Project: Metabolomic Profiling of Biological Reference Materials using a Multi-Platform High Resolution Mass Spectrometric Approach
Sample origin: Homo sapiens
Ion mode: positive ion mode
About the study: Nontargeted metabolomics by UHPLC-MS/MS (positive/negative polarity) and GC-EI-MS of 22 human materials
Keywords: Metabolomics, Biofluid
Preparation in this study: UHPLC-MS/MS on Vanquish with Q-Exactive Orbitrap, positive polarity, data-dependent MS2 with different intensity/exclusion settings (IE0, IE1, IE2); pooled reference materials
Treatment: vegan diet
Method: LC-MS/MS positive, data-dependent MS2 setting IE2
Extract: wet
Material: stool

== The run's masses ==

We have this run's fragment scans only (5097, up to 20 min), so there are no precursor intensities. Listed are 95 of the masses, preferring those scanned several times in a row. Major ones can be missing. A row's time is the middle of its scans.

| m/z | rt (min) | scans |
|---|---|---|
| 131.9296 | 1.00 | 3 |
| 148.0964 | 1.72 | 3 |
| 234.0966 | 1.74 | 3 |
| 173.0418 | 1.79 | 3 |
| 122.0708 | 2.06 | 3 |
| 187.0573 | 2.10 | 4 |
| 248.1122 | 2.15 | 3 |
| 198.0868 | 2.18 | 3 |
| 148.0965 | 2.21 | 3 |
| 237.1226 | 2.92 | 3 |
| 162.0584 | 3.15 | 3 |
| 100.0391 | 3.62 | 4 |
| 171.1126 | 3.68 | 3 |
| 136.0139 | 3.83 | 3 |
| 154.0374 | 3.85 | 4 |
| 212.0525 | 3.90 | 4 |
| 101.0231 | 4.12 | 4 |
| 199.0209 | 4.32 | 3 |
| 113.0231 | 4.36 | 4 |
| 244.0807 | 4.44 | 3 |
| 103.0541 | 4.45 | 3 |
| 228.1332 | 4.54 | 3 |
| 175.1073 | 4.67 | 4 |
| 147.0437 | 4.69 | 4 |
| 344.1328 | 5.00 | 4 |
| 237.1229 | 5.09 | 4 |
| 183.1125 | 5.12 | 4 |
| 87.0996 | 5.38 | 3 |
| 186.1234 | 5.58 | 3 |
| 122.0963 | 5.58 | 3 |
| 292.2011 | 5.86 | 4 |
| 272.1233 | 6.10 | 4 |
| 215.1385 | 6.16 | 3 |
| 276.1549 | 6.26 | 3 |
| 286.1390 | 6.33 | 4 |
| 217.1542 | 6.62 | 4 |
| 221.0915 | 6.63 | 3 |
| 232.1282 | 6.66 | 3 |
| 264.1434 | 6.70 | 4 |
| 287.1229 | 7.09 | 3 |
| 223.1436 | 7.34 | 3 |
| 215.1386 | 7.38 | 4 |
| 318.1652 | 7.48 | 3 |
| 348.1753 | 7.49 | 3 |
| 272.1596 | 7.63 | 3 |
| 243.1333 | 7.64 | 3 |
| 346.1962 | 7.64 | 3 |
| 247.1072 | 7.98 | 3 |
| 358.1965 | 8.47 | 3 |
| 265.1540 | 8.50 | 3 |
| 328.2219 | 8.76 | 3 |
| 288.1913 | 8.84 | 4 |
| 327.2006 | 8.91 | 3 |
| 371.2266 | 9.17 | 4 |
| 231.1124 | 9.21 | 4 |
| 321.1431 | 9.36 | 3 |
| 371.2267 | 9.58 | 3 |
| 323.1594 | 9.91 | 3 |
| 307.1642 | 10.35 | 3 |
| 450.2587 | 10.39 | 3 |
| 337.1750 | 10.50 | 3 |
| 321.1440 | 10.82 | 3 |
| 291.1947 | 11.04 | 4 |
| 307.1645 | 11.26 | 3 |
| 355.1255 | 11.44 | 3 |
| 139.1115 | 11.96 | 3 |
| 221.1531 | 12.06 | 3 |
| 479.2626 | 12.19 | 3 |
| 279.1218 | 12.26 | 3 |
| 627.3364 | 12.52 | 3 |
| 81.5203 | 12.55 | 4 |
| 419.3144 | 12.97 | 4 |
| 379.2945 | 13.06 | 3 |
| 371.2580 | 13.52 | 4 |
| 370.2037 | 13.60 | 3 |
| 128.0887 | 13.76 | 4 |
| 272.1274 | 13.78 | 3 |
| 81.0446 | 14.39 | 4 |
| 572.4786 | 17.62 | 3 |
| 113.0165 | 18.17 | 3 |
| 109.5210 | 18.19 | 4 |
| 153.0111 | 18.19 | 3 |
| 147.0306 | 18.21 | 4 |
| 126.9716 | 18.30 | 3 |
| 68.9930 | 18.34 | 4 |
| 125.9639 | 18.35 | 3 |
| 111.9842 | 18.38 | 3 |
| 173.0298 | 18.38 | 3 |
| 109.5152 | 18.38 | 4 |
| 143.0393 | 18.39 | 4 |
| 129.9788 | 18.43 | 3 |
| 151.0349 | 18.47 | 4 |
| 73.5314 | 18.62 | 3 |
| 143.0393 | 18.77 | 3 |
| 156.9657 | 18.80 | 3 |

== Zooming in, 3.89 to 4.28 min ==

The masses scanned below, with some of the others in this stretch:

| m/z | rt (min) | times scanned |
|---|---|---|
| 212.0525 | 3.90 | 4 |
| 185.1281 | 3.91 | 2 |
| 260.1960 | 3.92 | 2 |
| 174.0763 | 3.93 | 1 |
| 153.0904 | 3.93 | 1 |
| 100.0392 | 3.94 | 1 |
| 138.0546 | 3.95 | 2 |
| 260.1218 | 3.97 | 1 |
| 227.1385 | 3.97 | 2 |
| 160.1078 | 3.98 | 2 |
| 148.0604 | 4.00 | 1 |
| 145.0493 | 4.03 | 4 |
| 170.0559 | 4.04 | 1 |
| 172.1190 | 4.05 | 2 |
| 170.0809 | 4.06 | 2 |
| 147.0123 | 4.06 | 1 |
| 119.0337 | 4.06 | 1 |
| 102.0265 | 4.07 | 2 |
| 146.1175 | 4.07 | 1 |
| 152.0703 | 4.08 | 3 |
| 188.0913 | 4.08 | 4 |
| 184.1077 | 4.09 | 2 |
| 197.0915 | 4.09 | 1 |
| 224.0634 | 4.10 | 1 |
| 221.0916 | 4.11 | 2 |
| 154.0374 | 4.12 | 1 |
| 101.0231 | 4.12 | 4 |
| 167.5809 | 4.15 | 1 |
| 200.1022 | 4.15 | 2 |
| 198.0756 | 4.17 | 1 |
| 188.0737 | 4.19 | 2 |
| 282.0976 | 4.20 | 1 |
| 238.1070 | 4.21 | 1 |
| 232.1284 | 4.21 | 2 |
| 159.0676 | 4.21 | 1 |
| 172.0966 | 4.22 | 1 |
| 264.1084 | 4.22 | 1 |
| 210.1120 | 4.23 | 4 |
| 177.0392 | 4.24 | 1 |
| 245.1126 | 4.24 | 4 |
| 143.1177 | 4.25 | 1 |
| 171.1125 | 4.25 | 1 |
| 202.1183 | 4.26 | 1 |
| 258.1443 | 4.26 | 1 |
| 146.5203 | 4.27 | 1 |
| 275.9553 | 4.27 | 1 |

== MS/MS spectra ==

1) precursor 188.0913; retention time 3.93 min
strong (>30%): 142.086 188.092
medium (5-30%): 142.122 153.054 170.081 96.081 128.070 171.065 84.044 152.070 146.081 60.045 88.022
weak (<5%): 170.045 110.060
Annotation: C8H14NO4+; most likely C8H13NO4 as [M+H]+. No structure assigned. Likely class: Carboxylic acids and derivatives.
Fragment ions:
  60.045 = C2H6NO+ (C6H8O3 lost)
  84.044 = C4H6NO+ (C4H8O3 lost)
  96.081 = C6H10N+ (C2H4O4 lost)
  110.060 = C6H8NO+ (C2H6O3 lost)
  128.070 = C6H10NO2+ (C2H4O2 lost)
  142.086 = C7H12NO2+ (CH2O2 lost)
  146.081 = C6H12NO3+ (C2H2O lost)
  152.070 = C8H10NO2+ (2 H2O lost)
  153.054 = C8H9O3+ (H2O + NH3 lost)
  170.081 = C8H12NO3+ (H2O lost)
  171.065 = C8H11O4+ (NH3 lost)
  188.092 = precursor

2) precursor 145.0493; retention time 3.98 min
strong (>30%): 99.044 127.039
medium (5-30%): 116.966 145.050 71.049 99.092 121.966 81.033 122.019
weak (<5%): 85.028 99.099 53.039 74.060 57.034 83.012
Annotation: The ion is C6H9O4+.
Fragment ions:
  53.039 = C4H5+ (C2H4O4 lost)
  57.034 = C3H5O+ (C3H4O3 lost)
  71.049 = C4H7O+ (C2H2O3 lost)
  81.033 = C5H5O+ (CH2O2 + H2O lost)
  83.012 = C4H3O2+ (C2H6O2 lost)
  85.028 = C4H5O2+ (C2H4O2 lost)
  99.044 = C5H7O2+ (CH2O2 lost)
  127.039 = C6H7O3+ (H2O lost)
  145.050 = precursor

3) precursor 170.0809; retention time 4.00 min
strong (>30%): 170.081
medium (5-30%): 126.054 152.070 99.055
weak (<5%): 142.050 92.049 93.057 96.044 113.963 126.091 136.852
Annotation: The ion is C8H12NO3+.
Structure candidates for C8H11NO3 [M+H]+, most likely first:
  26% 3-hydroxy-1-(2-hydroxyethyl)-2-methylpyridin-4-one, Cc1c(O)c(=O)ccn1CCO
  5% Melanoxadin, CC(O)C(O)C=Cc1cocn1
  69% none of these
Fragment ions:
  92.049 = C6H6N+ (C2H6O3 lost)
  93.057 = C6H7N+•
  96.044 = C5H6NO+ (C3H6O2 lost)
  126.054 = C6H8NO2+ (C2H4O lost)
  126.091 = C7H12NO+ (CO2 lost)
  142.050 = C6H8NO3+ (C2H4 lost)
  152.070 = C8H10NO2+ (H2O lost)
  170.081 = precursor

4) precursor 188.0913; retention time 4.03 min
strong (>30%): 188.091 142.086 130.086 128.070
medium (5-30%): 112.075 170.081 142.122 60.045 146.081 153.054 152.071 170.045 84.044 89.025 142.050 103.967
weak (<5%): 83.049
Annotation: C8H14NO4+; most likely C8H13NO4 as [M+H]+. No structure assigned. Likely class: Carboxylic acids and derivatives.
Fragment ions:
  60.045 = C2H6NO+ (C6H8O3 lost)
  83.049 = C5H7O+ (C3H7NO3 lost)
  84.044 = C4H6NO+ (C4H8O3 lost)
  112.075 = C6H10NO+ (C2H4O3 lost)
  128.070 = C6H10NO2+ (C2H4O2 lost)
  130.086 = C6H12NO2+ (C2H2O2 lost)
  142.050 = C6H8NO3+ (C2H6O lost)
  142.086 = C7H12NO2+ (CH2O2 lost)
  146.081 = C6H12NO3+ (C2H2O lost)
  152.071 = C8H10NO2+ (2 H2O lost)
  153.054 = C8H9O3+ (H2O + NH3 lost)
  170.081 = C8H12NO3+ (H2O lost)
  188.091 = precursor

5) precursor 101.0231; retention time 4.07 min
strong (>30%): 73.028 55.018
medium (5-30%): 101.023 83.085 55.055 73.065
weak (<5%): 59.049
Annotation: The ion is C4H5O3+.
Fragment ions:
  55.018 = C3H3O+ (CH2O2 lost)
  73.028 = C3H5O2+ (CO lost)
  101.023 = precursor

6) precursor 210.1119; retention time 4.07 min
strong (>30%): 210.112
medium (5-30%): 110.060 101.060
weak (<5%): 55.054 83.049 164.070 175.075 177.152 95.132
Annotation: The ion is C11H16NO3+.
Fragment ions:
  55.054 = C4H7+ (C7H9NO3 lost)
  83.049 = C5H7O+ (C6H9NO2 lost)
  101.060 = C5H9O2+ (C6H7NO lost)
  110.060 = C6H8NO+ (C5H8O2 lost)
  164.070 = C9H10NO2+ (C2H6O lost)
  175.075 = C11H11O2+ (H2O + NH3 lost)
  210.112 = precursor

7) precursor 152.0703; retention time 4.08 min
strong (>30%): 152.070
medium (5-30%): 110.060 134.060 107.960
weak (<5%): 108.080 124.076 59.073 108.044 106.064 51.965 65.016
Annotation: The ion is C8H10NO2+.
Fragment ions:
  106.064 = C7H8N+ (CH2O2 lost)
  108.044 = C6H6NO+ (C2H4O lost)
  108.080 = C7H10N+ (CO2 lost)
  110.060 = C6H8NO+ (C2H2O lost)
  124.076 = C7H10NO+ (CO lost)
  134.060 = C8H8NO+ (H2O lost)
  152.070 = precursor

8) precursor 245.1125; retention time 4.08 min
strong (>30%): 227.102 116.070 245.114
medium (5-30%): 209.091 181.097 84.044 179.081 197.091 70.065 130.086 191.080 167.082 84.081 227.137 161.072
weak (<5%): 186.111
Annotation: The ion is C10H17N2O5+.
Structure candidates for C10H16N2O5 [M+H]+, most likely first:
  24% Glu-Pro, NC(CCC(=O)O)C(=O)N1CCCC1C(=O)O
  76% none of these
Fragment ions:
  70.065 = C4H8N+ (C6H9NO5 lost)
  84.044 = C4H6NO+ (C6H11NO4 lost)
  84.081 = C5H10N+ (C5H7NO5 lost)
  116.070 = C5H10NO2+ (C5H7NO3 lost)
  130.086 = C6H12NO2+ (C4H5NO3 lost)
  167.082 = C8H11N2O2+ (C2H6O3 lost)
  179.081 = C9H11N2O2+
  181.097 = C9H13N2O2+ (CH2O2 + H2O lost)
  186.111 = C9H16NO3+ (CHNO2 lost)
  191.080 = C10H11N2O2+ (3 H2O lost)
  197.091 = C9H13N2O3+ (CH4O2 lost)
  209.091 = C10H13N2O3+ (2 H2O lost)
  227.102 = C10H15N2O4+ (H2O lost)
  245.114 = precursor

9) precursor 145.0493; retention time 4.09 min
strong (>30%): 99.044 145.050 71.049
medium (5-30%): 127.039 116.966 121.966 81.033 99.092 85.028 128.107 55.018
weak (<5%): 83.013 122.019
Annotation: The ion is C6H9O4+.
Fragment ions:
  55.018 = C3H3O+ (C3H6O3 lost)
  71.049 = C4H7O+ (C2H2O3 lost)
  81.033 = C5H5O+ (CH2O2 + H2O lost)
  83.013 = C4H3O2+ (C2H6O2 lost)
  85.028 = C4H5O2+ (C2H4O2 lost)
  99.044 = C5H7O2+ (CH2O2 lost)
  127.039 = C6H7O3+ (H2O lost)
  145.050 = precursor

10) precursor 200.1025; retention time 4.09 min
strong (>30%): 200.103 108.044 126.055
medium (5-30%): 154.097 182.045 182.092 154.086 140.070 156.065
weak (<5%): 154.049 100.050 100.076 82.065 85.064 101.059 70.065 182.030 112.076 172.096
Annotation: Ion formula probably C8H14N3O3+.
Fragment ions:
  70.065 = C4H8N+ (C4H6N2O3 lost)
  82.065 = C5H8N+ (C3H6N2O3 lost)
  85.064 = C5H9O+ (C3H5N3O2 lost)
  100.050 = C3H6N3O+ (C5H8O2 lost)
  100.076 = C5H10NO+ (C3H4N2O2 lost)
  101.059 = C5H9O2+ (C3H5N3O lost)
  108.044 = C6H6NO+ (C2H8N2O2 lost)
  112.076 = C6H10NO+ (C2H4N2O2 lost)
  126.055 = C6H8NO2+ (C2H6N2O lost)
  140.070 = C7H10NO2+ (CH4N2O lost)
  154.049 = C7H8NO3+ (CH6N2 lost)
  154.097 = C7H12N3O+ (CH2O2 lost)
  156.065 = C7H10NO3+ (CH4N2 lost)
  182.092 = C8H12N3O2+ (H2O lost)
  200.103 = precursor

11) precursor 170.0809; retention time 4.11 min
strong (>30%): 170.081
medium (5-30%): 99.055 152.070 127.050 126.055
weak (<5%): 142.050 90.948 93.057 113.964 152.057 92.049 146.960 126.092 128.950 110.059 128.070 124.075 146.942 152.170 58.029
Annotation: C8H12NO3+; most likely C8H11NO3 as [M+H]+. No structure assigned.
Fragment ions:
  58.029 = C2H4NO+ (C6H8O2 lost)
  92.049 = C6H6N+ (C2H6O3 lost)
  93.057 = C6H7N+•
  110.059 = C6H8NO+ (C2H4O2 lost)
  124.075 = C7H10NO+ (CH2O2 lost)
  126.055 = C6H8NO2+ (C2H4O lost)
  126.092 = C7H12NO+ (CO2 lost)
  128.070 = C6H10NO2+ (C2H2O lost)
  142.050 = C6H8NO3+ (C2H4 lost)
  152.070 = C8H10NO2+ (H2O lost)
  170.081 = precursor

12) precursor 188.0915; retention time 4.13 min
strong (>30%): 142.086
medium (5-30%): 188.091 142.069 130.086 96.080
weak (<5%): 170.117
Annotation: C8H14NO4+; most likely C8H13NO4 as [M+H]+. No structure assigned. Likely class: Carboxylic acids and derivatives.
Fragment ions:
  96.080 = C6H10N+ (C2H4O4 lost)
  130.086 = C6H12NO2+ (C2H2O2 lost)
  142.086 = C7H12NO2+ (CH2O2 lost)
  188.091 = precursor

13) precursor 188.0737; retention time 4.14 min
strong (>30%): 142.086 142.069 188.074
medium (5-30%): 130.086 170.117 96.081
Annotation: Ion formula probably C8H14NO2S+. Likely class: Carboxylic acids and derivatives.
Fragment ions:
  96.081 = C6H10N+ (C2H4O2S lost)
  130.086 = C6H12NO2+ (C2H2S lost)
  142.069 = C7H12NS+ (CH2O2 lost)
  142.086 = C7H12NO2+ (CH2S lost)
  188.074 = precursor

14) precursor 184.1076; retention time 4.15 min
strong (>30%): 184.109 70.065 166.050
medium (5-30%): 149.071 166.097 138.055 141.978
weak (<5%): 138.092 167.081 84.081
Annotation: The ion is C8H14N3O2+.
Fragment ions:
  70.065 = C4H8N+ (C4H6N2O2 lost)
  84.081 = C5H10N+ (C3H4N2O2 lost)
  138.055 = C7H8NO2+ (CH6N2 lost)
  149.071 = C8H9N2O+ (H2O + NH3 lost)
  166.097 = C8H12N3O+ (H2O lost)
  167.081 = C8H11N2O2+ (NH3 lost)
  184.109 = precursor

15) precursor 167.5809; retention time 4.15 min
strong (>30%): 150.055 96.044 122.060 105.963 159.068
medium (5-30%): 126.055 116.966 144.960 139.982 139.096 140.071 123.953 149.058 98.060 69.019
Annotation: Formula: undetermined. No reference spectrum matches.

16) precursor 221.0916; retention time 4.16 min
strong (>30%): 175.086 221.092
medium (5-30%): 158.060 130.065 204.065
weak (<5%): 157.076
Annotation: C11H13N2O3+; most likely C11H12N2O3 as [M+H]+. No structure assigned. Likely class: Indoles and derivatives.
Structure candidates for C11H12N2O3 [M+H]+, most likely first:
  38% Oxindolylalanine, NC(CC1C(=O)Nc2ccccc21)C(=O)O
  4% O=C(O)C1CC2c3ccccc3NOC2N1
  4% 2-(3-amino-2-oxo-3,4-dihydro-1H-quinolin-4-yl)acetic acid, NC1C(=O)Nc2ccccc2C1CC(=O)O
  3% O=C(O)C1CC2(O)c3ccccc3NC2N1
  51% none of these
Fragment ions:
  130.065 = C9H8N+ (C2H5NO3 lost)
  157.076 = C10H9N2+ (CH2O2 + H2O lost)
  158.060 = C10H8NO+ (CH5NO2 lost)
  175.086 = C10H11N2O+ (CH2O2 lost)
  204.065 = C11H10NO3+ (NH3 lost)
  221.092 = precursor

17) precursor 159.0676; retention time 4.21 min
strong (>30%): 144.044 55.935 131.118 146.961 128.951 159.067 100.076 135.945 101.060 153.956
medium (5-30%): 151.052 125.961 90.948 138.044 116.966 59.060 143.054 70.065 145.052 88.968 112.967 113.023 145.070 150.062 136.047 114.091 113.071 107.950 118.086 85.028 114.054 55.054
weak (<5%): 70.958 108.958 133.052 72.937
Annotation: By mass alone: 70.065 C4H8N+, 59.060 C2H7N2+, 55.054 C4H7+. Formula: undetermined. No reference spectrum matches.

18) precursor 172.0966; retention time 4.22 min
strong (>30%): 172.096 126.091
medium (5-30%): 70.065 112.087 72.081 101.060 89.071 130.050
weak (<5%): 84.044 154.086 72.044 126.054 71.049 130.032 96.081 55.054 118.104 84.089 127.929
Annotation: C8H14NO3+; most likely C8H13NO3 as [M+H]+. No structure assigned.
Fragment ions:
  55.054 = C4H7+ (C4H7NO3 lost)
  70.065 = C4H8N+ (C4H6O3 lost)
  71.049 = C4H7O+ (C4H7NO2 lost)
  72.044 = C3H6NO+ (C5H8O2 lost)
  72.081 = C4H10N+ (C4H4O3 lost)
  84.044 = C4H6NO+ (C4H8O2 lost)
  96.081 = C6H10N+ (C2H4O3 lost)
  101.060 = C5H9O2+ (C3H5NO lost)
  126.054 = C6H8NO2+ (C2H6O lost)
  126.091 = C7H12NO+ (CH2O2 lost)
  130.050 = C5H8NO3+ (C3H6 lost)
  154.086 = C8H12NO2+ (H2O lost)
  172.096 = precursor

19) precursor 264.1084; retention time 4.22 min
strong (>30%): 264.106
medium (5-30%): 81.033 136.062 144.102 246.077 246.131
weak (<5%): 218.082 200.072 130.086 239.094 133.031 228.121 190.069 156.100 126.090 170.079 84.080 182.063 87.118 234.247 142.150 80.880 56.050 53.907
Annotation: By mass alone: 144.102 C7H14NO2+, 136.062 C5H6N5+, 84.080 C5H10N+, 81.033 C5H5O+, 56.050 C3H6N+. Possible markers: 136.062 (protonated adenine). Formula candidates: C11H14N5O3+ 0.26. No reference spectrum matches.

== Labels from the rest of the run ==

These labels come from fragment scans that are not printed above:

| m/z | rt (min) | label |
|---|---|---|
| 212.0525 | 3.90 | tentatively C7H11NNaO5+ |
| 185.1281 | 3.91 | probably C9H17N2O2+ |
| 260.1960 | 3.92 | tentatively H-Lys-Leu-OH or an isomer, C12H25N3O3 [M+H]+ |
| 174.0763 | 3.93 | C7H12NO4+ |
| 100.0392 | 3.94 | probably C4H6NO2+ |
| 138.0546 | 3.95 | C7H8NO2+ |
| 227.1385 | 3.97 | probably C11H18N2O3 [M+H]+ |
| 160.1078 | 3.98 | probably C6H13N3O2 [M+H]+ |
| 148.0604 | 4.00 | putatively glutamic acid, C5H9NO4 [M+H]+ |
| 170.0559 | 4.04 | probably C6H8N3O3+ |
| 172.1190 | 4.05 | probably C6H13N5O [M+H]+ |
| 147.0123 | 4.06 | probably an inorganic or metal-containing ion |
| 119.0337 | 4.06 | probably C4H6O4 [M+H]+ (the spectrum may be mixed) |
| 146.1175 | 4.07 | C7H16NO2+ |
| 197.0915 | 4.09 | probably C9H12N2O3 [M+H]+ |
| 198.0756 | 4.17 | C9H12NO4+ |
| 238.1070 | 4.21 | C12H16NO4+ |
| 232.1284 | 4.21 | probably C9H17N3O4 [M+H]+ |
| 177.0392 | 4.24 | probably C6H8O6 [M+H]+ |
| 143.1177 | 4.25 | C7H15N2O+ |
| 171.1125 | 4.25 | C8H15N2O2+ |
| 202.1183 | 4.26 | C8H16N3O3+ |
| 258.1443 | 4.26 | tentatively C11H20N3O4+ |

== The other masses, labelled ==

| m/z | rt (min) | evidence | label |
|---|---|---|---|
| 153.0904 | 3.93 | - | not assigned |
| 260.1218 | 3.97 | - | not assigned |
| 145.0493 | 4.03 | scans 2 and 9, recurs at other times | C6H9O4+ (perhaps background, or a peak's tail) |
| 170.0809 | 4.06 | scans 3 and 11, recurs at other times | probably C8H11NO3 [M+H]+ (perhaps background, or a peak's tail) |
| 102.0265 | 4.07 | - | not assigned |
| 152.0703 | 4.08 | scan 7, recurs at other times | C8H10NO2+ (perhaps background, or a peak's tail) |
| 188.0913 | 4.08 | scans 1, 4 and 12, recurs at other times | probably C8H13NO4 [M+H]+ (perhaps background, or a peak's tail) |
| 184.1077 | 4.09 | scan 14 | C8H14N3O2+ |
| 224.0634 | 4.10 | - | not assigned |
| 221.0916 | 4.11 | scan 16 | probably C11H12N2O3 [M+H]+ |
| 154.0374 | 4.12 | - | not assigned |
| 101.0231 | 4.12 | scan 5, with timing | probably [M+H-H2O]+ of the molecule that gives 119.0337 (C4H6O4) |
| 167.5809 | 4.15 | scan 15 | not assigned |
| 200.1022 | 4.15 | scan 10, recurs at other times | tentatively C8H14N3O3+ (perhaps background, or a peak's tail) |
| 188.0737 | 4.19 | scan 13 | tentatively C8H14NO2S+ |
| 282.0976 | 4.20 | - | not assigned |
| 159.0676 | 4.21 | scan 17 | not assigned |
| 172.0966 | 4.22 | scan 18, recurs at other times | probably C8H13NO3 [M+H]+ (perhaps background, or a peak's tail) |
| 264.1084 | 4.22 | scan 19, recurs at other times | not assigned (perhaps background, or a peak's tail) |
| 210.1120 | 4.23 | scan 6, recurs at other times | C11H16NO3+ (perhaps background, or a peak's tail) |
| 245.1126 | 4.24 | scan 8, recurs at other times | C10H17N2O5+ (perhaps background, or a peak's tail) |
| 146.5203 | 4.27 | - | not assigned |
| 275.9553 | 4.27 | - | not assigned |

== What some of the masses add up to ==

- At 4.06 min, 2 masses probably come from one molecule, C4H6O4: 119.0337 [M+H]+ and 101.0231 [M+H-H2O]+.